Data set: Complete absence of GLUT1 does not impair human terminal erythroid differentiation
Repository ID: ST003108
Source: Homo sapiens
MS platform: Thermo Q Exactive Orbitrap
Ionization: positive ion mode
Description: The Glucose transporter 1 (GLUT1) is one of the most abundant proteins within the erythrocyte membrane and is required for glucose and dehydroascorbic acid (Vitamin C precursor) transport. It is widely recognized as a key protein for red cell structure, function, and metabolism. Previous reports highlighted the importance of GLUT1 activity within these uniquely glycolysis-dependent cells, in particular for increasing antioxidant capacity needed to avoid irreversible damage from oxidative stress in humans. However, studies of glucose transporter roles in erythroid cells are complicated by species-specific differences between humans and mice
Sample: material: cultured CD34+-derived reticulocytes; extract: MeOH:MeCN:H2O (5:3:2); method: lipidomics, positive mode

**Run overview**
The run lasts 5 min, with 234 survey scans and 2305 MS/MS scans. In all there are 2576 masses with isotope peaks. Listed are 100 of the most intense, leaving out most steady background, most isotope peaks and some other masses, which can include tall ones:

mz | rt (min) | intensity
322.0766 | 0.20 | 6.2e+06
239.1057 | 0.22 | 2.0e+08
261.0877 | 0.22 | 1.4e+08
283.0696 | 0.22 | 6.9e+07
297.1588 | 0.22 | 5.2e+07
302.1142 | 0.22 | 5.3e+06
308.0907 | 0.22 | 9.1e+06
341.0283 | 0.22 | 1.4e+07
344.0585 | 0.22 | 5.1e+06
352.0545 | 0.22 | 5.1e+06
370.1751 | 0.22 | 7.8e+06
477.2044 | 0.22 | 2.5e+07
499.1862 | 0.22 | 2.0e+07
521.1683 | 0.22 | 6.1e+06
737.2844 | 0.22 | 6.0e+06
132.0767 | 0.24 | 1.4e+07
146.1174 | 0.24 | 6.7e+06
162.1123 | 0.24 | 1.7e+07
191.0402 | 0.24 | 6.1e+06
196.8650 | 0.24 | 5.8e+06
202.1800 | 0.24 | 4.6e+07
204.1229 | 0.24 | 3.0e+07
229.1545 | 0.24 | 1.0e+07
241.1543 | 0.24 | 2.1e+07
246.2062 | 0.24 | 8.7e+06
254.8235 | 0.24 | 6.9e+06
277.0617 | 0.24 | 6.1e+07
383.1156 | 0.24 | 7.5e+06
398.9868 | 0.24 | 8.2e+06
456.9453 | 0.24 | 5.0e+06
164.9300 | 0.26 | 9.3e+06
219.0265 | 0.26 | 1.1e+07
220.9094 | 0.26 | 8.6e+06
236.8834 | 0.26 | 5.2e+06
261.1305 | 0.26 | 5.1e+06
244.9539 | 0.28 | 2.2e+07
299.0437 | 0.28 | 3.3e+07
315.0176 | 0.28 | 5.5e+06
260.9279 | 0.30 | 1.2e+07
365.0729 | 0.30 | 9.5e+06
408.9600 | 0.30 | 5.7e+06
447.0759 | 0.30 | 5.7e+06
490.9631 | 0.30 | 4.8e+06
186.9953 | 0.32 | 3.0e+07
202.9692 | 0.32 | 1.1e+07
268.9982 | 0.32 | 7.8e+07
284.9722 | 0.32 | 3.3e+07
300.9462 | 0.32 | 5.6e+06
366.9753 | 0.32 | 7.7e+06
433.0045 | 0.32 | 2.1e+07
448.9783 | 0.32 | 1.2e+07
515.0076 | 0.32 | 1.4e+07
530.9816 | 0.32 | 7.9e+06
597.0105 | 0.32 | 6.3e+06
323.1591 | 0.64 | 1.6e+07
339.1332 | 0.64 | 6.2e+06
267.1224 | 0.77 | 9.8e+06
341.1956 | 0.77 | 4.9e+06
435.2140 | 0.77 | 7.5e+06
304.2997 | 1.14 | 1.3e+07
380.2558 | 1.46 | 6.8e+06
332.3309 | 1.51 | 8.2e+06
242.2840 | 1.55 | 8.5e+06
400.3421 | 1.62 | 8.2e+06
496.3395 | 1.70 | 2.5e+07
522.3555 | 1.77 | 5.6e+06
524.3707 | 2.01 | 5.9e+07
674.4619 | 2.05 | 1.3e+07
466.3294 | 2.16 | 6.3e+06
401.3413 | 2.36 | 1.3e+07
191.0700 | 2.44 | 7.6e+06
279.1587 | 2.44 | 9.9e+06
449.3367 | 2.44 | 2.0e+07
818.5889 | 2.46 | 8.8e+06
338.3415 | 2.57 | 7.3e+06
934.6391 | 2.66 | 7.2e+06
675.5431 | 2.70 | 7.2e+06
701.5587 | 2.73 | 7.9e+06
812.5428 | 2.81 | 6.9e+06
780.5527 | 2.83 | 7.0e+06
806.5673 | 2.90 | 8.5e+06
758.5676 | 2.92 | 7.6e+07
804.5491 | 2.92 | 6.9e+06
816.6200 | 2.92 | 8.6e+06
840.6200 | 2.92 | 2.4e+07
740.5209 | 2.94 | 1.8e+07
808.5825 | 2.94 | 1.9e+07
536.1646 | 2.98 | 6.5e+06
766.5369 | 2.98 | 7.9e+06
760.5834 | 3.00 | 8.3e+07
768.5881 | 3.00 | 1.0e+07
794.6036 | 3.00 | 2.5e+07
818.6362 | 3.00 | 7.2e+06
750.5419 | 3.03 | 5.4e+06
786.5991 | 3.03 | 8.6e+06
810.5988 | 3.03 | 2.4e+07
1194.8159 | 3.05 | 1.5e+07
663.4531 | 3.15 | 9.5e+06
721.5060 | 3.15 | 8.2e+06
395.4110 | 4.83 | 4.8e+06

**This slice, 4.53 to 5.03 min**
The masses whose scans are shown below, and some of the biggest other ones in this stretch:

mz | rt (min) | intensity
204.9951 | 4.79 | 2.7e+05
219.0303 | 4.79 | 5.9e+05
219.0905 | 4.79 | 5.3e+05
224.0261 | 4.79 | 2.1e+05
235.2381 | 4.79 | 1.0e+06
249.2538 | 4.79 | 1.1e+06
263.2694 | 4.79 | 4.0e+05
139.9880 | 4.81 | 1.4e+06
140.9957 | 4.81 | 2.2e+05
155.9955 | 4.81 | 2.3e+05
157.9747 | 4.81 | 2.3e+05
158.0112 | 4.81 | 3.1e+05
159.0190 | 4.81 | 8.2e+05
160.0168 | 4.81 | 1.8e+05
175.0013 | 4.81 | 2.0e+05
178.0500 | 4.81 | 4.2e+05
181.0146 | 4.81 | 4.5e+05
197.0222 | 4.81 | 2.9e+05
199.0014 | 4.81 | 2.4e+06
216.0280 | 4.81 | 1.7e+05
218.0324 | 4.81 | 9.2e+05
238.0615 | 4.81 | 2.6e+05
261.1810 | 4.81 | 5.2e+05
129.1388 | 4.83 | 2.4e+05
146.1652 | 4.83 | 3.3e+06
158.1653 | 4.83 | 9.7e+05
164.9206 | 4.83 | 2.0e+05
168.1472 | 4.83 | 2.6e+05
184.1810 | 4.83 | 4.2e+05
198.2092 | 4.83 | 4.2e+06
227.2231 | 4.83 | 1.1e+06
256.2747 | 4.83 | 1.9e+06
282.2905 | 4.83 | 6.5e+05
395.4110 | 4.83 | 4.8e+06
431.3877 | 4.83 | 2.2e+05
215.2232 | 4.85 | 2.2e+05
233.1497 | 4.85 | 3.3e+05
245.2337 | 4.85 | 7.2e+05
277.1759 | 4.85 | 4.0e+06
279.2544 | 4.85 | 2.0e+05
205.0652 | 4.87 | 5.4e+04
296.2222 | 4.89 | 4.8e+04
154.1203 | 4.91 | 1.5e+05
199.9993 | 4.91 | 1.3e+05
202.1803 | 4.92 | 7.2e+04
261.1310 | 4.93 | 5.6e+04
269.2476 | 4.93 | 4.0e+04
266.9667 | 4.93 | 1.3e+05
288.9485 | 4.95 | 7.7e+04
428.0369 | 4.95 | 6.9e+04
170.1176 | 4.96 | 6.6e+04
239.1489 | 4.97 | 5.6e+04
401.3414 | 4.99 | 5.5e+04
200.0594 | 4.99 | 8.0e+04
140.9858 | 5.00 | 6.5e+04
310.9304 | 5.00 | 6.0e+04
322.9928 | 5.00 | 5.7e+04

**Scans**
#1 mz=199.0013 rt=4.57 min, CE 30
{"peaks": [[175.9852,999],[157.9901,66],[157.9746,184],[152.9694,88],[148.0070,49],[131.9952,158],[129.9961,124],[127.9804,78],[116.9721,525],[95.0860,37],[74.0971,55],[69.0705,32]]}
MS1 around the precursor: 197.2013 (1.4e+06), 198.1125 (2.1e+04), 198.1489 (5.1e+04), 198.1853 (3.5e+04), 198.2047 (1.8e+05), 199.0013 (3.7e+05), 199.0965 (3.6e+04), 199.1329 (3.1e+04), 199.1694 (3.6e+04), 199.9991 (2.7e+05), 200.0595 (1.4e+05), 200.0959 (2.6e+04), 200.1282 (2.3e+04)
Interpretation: Reads as inorganic or metal-containing ion. Confidence 0.80.

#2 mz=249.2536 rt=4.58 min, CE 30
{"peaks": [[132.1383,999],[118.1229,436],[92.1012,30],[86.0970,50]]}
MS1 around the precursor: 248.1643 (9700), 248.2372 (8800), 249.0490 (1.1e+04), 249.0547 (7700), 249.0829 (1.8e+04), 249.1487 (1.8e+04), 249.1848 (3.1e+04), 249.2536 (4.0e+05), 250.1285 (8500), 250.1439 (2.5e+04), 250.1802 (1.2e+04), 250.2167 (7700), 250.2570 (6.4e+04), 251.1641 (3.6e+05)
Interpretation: No confident match or formula.

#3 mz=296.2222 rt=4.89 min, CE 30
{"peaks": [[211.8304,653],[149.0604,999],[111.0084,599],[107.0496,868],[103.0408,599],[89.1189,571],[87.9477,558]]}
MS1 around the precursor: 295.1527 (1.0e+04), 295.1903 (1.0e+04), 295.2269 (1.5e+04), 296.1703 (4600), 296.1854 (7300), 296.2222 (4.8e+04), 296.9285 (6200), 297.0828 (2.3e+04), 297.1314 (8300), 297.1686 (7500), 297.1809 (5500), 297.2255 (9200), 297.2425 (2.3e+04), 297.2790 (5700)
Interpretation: Ion formula probably C17H30NO3+. Confidence 0.74.
Annotated peaks: 107.0496 C7H7O+; 111.0084 C5H3O3+; 149.0604 C9H9O2+

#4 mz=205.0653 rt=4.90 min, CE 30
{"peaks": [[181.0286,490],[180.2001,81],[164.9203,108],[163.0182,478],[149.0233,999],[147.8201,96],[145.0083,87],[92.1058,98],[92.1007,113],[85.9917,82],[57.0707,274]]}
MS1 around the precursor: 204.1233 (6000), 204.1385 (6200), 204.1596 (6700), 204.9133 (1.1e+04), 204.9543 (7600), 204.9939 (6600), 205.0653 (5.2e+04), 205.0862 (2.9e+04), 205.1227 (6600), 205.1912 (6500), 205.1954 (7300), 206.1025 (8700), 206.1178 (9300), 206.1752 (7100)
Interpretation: Mass differences fit C3H6 to 163.0182. The spectrum may be mixed.

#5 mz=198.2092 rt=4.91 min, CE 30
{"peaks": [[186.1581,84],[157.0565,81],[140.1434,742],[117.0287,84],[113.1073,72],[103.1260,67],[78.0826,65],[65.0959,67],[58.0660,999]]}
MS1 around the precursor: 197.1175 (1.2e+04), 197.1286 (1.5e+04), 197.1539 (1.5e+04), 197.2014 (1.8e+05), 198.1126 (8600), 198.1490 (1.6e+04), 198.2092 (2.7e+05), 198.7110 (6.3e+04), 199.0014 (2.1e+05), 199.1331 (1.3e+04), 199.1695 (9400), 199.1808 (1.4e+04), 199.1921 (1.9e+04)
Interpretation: Reads as multiply charged ion. Another ion of the same compound would help confirm this. Confidence 0.90.

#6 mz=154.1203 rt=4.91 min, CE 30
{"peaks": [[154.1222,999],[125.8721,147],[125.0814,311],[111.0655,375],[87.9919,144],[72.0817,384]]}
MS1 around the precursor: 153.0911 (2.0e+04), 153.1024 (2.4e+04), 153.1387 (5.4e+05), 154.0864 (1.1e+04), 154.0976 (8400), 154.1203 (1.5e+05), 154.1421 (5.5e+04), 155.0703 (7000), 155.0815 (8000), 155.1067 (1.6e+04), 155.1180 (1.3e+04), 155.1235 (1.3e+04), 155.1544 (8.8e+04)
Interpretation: Ion formula probably C7H17NNaO+. This scan alone may not settle the call. Confidence 0.79.
Annotated peaks: 72.0817 C4H10N+ loss of C3H7NaO; 154.1222 C7H17NNaO+ precursor

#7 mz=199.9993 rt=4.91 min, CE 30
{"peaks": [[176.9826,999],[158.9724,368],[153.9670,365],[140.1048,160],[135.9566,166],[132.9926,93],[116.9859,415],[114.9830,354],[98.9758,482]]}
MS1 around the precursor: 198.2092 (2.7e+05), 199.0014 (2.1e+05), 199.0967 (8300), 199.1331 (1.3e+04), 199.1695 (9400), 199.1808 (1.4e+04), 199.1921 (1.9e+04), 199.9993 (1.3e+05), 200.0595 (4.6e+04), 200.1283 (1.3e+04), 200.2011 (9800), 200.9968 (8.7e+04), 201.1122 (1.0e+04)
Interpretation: Reads as inorganic or metal-containing ion. Confidence 0.80.

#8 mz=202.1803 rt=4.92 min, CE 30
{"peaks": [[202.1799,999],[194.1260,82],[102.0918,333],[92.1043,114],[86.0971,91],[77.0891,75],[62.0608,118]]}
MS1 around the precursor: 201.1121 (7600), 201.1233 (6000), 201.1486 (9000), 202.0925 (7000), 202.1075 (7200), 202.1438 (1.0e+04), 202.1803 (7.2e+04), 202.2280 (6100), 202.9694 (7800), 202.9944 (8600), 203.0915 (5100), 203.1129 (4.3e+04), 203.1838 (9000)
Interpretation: Ion formula probably C11H24NO2+. Confidence 0.66.
Annotated peaks: 62.0608 C2H8NO+; 86.0971 C5H12N+; 102.0918 C5H12NO+; 202.1799 C11H24NO2+ precursor
Ranked candidates for C11H23NO2 [M+H]+: 4-Hydroxy-1-(2-hydroxyethyl)-2,2,6,6-tetramethylpiperidine, CC1(C)CC(O)CC(C)(C)N1CCO: 0.46; none of these: 0.54

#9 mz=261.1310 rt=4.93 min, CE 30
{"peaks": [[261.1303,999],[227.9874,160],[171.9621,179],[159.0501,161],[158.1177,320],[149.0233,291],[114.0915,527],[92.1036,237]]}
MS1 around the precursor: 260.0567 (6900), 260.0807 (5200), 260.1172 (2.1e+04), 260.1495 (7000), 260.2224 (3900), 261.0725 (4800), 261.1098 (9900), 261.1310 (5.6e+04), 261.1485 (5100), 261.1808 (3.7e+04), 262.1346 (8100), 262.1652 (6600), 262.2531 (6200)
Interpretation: Composition C10H22NaO6+; not identified further. Another ion of the same compound would help confirm this. Much of the strong signal is not assigned to this ion. The spectrum may be mixed.

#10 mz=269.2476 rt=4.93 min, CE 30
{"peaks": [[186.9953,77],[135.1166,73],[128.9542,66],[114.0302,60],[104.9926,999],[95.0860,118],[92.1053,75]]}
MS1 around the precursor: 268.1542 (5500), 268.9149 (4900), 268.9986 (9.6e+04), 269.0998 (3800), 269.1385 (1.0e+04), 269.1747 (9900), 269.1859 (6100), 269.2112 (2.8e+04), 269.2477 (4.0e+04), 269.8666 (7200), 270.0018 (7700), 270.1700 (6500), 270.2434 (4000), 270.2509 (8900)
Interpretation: No annotation. The spectrum may be mixed.

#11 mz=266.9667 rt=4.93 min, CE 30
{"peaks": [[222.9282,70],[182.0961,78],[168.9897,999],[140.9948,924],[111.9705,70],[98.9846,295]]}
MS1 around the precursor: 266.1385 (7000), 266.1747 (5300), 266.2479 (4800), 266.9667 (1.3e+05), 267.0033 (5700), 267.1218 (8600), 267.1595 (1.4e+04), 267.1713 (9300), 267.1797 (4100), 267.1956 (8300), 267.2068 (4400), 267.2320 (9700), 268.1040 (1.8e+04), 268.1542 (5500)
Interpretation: Tentatively 2,3-Bisphosphoglyceric acid, O=C(O)C(COP(=O)(O)O)OP(=O)(O)O or a related isomer (C3H8O10P2, [M+H]+). Confidence 0.62. Likely class: Organic phosphonic acids and derivatives.
Annotated peaks: 98.9846 H4O4P+; 140.9948 C2H6O5P+; 168.9897 C3H6O6P+ loss of H3PO4
Ranked candidates for C3H8O10P2 [M+H]+: 2,3-Bisphosphoglyceric acid, O=C(O)C(COP(=O)(O)O)OP(=O)(O)O: 0.38; 1,3-Bisphosphoglyceric acid, O=C(OP(=O)(O)O)C(O)COP(=O)(O)O: 0.09; (1,2-dihydroxy-3-oxo-3-phosphonooxypropyl)phosphonic acid, O=C(OP(=O)(O)O)C(O)C(O)P(=O)(O)O: 0.03; none of these: 0.50

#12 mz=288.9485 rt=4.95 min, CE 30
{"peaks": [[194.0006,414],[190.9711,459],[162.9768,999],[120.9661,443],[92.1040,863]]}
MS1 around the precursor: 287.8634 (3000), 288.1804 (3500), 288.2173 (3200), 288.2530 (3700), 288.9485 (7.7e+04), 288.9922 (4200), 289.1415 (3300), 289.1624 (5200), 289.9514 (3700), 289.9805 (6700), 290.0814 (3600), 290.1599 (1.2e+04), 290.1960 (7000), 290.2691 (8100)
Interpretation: Likely formula C3H8O10P2 ([M+Na]+, ion C3H8NaO10P2+). Much of the strong signal is not assigned to this ion.

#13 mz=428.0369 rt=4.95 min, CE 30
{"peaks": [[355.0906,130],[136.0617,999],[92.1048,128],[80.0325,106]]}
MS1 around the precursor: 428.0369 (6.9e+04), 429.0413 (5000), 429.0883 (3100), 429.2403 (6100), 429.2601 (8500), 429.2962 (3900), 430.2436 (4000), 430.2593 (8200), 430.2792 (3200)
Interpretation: Likely Adenosine 3',5'-diphosphate, Nc1ncnc2c1ncn2C1OC(COP(=O)(O)O)C(OP(=O)(O)O)C1O or a close isomer (C10H15N5O10P2, [M+H]+). Confidence 0.83. Likely class: Purine nucleotides.
Ranked candidates for C10H15N5O10P2 [M+H]+: Adenosine 3',5'-diphosphate, Nc1ncnc2c1ncn2C1OC(COP(=O)(O)O)C(OP(=O)(O)O)C1O: 0.32; Adenosine 5'-diphosphate, Nc1ncnc2c1ncn2C1OC(COP(=O)(O)OP(=O)(O)O)C(O)C1O: 0.07; adenosine-2'-5'-diphosphate, Nc1ncnc2c1ncn2C1OC(COP(=O)(O)O)C(O)C1OP(=O)(O)O: 0.06; none of these: 0.55

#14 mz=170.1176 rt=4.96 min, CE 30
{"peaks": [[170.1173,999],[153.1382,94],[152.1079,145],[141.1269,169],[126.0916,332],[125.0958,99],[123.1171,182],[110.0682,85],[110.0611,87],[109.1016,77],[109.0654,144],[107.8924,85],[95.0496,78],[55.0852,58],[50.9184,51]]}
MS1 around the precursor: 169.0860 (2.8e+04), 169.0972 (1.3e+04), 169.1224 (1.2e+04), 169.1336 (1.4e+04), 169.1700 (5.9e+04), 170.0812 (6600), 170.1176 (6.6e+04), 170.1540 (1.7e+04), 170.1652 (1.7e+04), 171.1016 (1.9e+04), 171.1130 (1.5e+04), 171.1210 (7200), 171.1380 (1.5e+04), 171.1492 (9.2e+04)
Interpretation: Ion formula probably C9H16NO2+. Confidence 0.86.
Annotated peaks: 95.0496 C6H7O+ loss of C3H9NO; 109.0654 C7H9O+ loss of C2H7NO; 109.1016 C8H13+ loss of CH3NO2; 110.0611 C6H8NO+ loss of C3H8O; 125.0958 C8H13O+ loss of CH3NO; 126.0916 C7H12NO+ loss of C2H4O; 152.1079 C9H14NO+ loss of H2O; 170.1173 C9H16NO2+ precursor

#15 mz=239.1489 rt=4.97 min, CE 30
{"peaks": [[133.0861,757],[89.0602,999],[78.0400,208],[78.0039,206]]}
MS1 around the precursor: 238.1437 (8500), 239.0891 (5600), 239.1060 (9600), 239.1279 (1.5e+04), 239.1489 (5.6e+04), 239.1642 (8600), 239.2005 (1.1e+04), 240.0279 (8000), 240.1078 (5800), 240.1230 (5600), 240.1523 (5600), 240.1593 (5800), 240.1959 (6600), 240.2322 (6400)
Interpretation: Tentatively pentaethylene glycol, OCCOCCOCCOCCOCCO (C10H22O6, [M+H]+). Confidence 0.65. Likely class: Organooxygen compounds. The spectrum may be mixed.
Annotated peaks: 89.0602 C4H9O2+; 133.0861 C6H13O3+
Ranked candidates for C10H22O6 [M+H]+: pentaethylene glycol, OCCOCCOCCOCCOCCO: 0.65; none of these: 0.35

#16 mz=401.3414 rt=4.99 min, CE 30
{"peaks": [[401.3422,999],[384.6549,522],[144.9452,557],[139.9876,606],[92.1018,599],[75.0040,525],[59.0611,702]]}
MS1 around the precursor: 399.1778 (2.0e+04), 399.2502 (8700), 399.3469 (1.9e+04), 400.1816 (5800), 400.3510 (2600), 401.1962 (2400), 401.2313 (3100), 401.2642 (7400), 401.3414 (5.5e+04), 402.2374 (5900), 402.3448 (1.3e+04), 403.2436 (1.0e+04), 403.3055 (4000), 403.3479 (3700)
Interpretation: Ion formula probably C27H45O2+. This scan alone may not settle the call. Much of the strong signal is not assigned to this ion.

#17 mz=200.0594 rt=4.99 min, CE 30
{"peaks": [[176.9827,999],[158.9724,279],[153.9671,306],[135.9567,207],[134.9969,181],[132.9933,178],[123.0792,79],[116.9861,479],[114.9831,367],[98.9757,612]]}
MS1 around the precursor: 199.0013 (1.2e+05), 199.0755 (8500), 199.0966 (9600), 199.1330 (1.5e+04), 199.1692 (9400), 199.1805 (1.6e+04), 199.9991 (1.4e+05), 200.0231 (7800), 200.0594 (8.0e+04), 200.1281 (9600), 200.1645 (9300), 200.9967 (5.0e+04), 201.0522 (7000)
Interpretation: Reads as calcium adduct ion (CaC8H13N2Na+). Confidence 0.72. The spectrum may be mixed.

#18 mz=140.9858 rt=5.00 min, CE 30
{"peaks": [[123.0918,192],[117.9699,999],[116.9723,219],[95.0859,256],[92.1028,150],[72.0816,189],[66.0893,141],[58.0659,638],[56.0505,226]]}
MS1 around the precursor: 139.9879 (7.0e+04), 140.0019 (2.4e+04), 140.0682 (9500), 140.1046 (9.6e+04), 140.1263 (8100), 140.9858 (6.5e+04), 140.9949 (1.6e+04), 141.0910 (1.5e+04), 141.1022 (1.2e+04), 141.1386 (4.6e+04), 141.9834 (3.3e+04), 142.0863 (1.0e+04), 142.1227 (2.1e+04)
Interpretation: Unassigned. The spectrum may be mixed.

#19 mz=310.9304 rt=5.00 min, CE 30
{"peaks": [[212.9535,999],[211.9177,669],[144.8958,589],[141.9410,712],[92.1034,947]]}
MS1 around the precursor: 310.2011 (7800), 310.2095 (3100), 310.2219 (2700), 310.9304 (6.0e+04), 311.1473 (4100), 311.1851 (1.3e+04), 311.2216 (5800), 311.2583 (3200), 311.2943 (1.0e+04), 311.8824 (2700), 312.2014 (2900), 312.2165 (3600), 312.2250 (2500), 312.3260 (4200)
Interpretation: Reads as inorganic or metal-containing ion. Confidence 0.65.

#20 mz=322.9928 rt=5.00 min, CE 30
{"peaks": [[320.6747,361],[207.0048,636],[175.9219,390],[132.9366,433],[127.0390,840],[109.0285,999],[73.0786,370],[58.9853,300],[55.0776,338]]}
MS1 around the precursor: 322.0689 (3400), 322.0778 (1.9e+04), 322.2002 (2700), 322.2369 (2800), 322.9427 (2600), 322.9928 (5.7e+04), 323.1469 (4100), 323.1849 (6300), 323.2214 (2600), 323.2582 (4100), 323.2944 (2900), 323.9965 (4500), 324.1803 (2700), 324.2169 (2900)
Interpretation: Ion formula probably C6H13O11P2+. Much of the strong signal is not assigned to this ion.

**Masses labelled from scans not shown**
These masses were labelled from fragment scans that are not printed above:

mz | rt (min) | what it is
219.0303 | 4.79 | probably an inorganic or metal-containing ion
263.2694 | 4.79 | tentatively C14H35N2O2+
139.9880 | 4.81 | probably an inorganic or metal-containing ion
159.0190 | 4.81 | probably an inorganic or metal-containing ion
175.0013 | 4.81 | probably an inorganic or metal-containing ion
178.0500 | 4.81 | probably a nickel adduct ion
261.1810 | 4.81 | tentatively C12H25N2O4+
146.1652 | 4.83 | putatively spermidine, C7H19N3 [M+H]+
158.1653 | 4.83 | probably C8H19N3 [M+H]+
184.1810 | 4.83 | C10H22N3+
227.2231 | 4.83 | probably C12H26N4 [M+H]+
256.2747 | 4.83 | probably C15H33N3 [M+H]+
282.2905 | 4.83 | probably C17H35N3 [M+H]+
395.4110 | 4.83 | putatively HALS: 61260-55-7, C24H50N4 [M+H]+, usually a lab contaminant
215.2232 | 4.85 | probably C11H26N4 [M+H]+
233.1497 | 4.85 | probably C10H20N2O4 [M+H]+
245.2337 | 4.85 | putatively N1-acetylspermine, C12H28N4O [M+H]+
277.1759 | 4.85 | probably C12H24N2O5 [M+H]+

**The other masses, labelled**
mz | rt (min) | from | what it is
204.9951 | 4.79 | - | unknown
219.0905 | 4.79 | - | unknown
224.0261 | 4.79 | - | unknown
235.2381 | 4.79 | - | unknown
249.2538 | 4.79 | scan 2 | unknown
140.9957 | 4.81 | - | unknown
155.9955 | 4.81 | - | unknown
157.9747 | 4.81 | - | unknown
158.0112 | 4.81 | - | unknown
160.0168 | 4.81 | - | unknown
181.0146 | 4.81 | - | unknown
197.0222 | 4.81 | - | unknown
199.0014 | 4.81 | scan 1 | probably an inorganic or metal-containing ion
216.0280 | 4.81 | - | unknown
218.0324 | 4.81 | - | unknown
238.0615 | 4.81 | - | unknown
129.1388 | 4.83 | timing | probably [M+H-NH3]+ of the molecule that gives 146.1652 (putatively spermidine)
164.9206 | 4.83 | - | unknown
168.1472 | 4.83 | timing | probably [M+Na]+ of the molecule that gives 146.1652 (putatively spermidine)
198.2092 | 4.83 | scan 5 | probably a multiply charged ion
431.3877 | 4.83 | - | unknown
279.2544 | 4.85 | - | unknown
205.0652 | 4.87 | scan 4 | unknown
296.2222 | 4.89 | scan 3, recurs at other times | tentatively C17H30NO3+ (perhaps background, or a peak's tail)
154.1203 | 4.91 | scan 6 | tentatively C7H17NNaO+
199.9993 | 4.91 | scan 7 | probably an inorganic or metal-containing ion
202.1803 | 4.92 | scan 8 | tentatively C11H24NO2+
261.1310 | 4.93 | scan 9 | probably C10H22NaO6+ (the spectrum may be mixed)
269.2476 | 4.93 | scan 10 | unknown
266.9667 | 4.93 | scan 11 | tentatively 2,3-Bisphosphoglyceric acid or an isomer, C3H8O10P2 [M+H]+
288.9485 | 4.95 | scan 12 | probably C3H8O10P2 [M+Na]+ (the spectrum may be mixed)
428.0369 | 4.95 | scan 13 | likely Adenosine 3',5'-diphosphate or an isomer, C10H15N5O10P2 [M+H]+
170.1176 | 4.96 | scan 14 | tentatively C9H16NO2+
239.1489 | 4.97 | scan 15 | tentatively pentaethylene glycol, C10H22O6 [M+H]+ (the spectrum may be mixed), usually a lab contaminant
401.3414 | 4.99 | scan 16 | tentatively C27H45O2+ (the spectrum may be mixed)
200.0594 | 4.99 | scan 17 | probably a calcium adduct ion
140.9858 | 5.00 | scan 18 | unknown
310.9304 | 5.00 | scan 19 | probably an inorganic or metal-containing ion
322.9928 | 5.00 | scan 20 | tentatively C6H13O11P2+ (the spectrum may be mixed)

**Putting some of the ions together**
- At 4.83 min, 3 masses probably come from one molecule, putatively spermidine (C7H19N3): 146.1652 [M+H]+, 168.1472 [M+Na]+ and 129.1388 [M+H-NH3]+.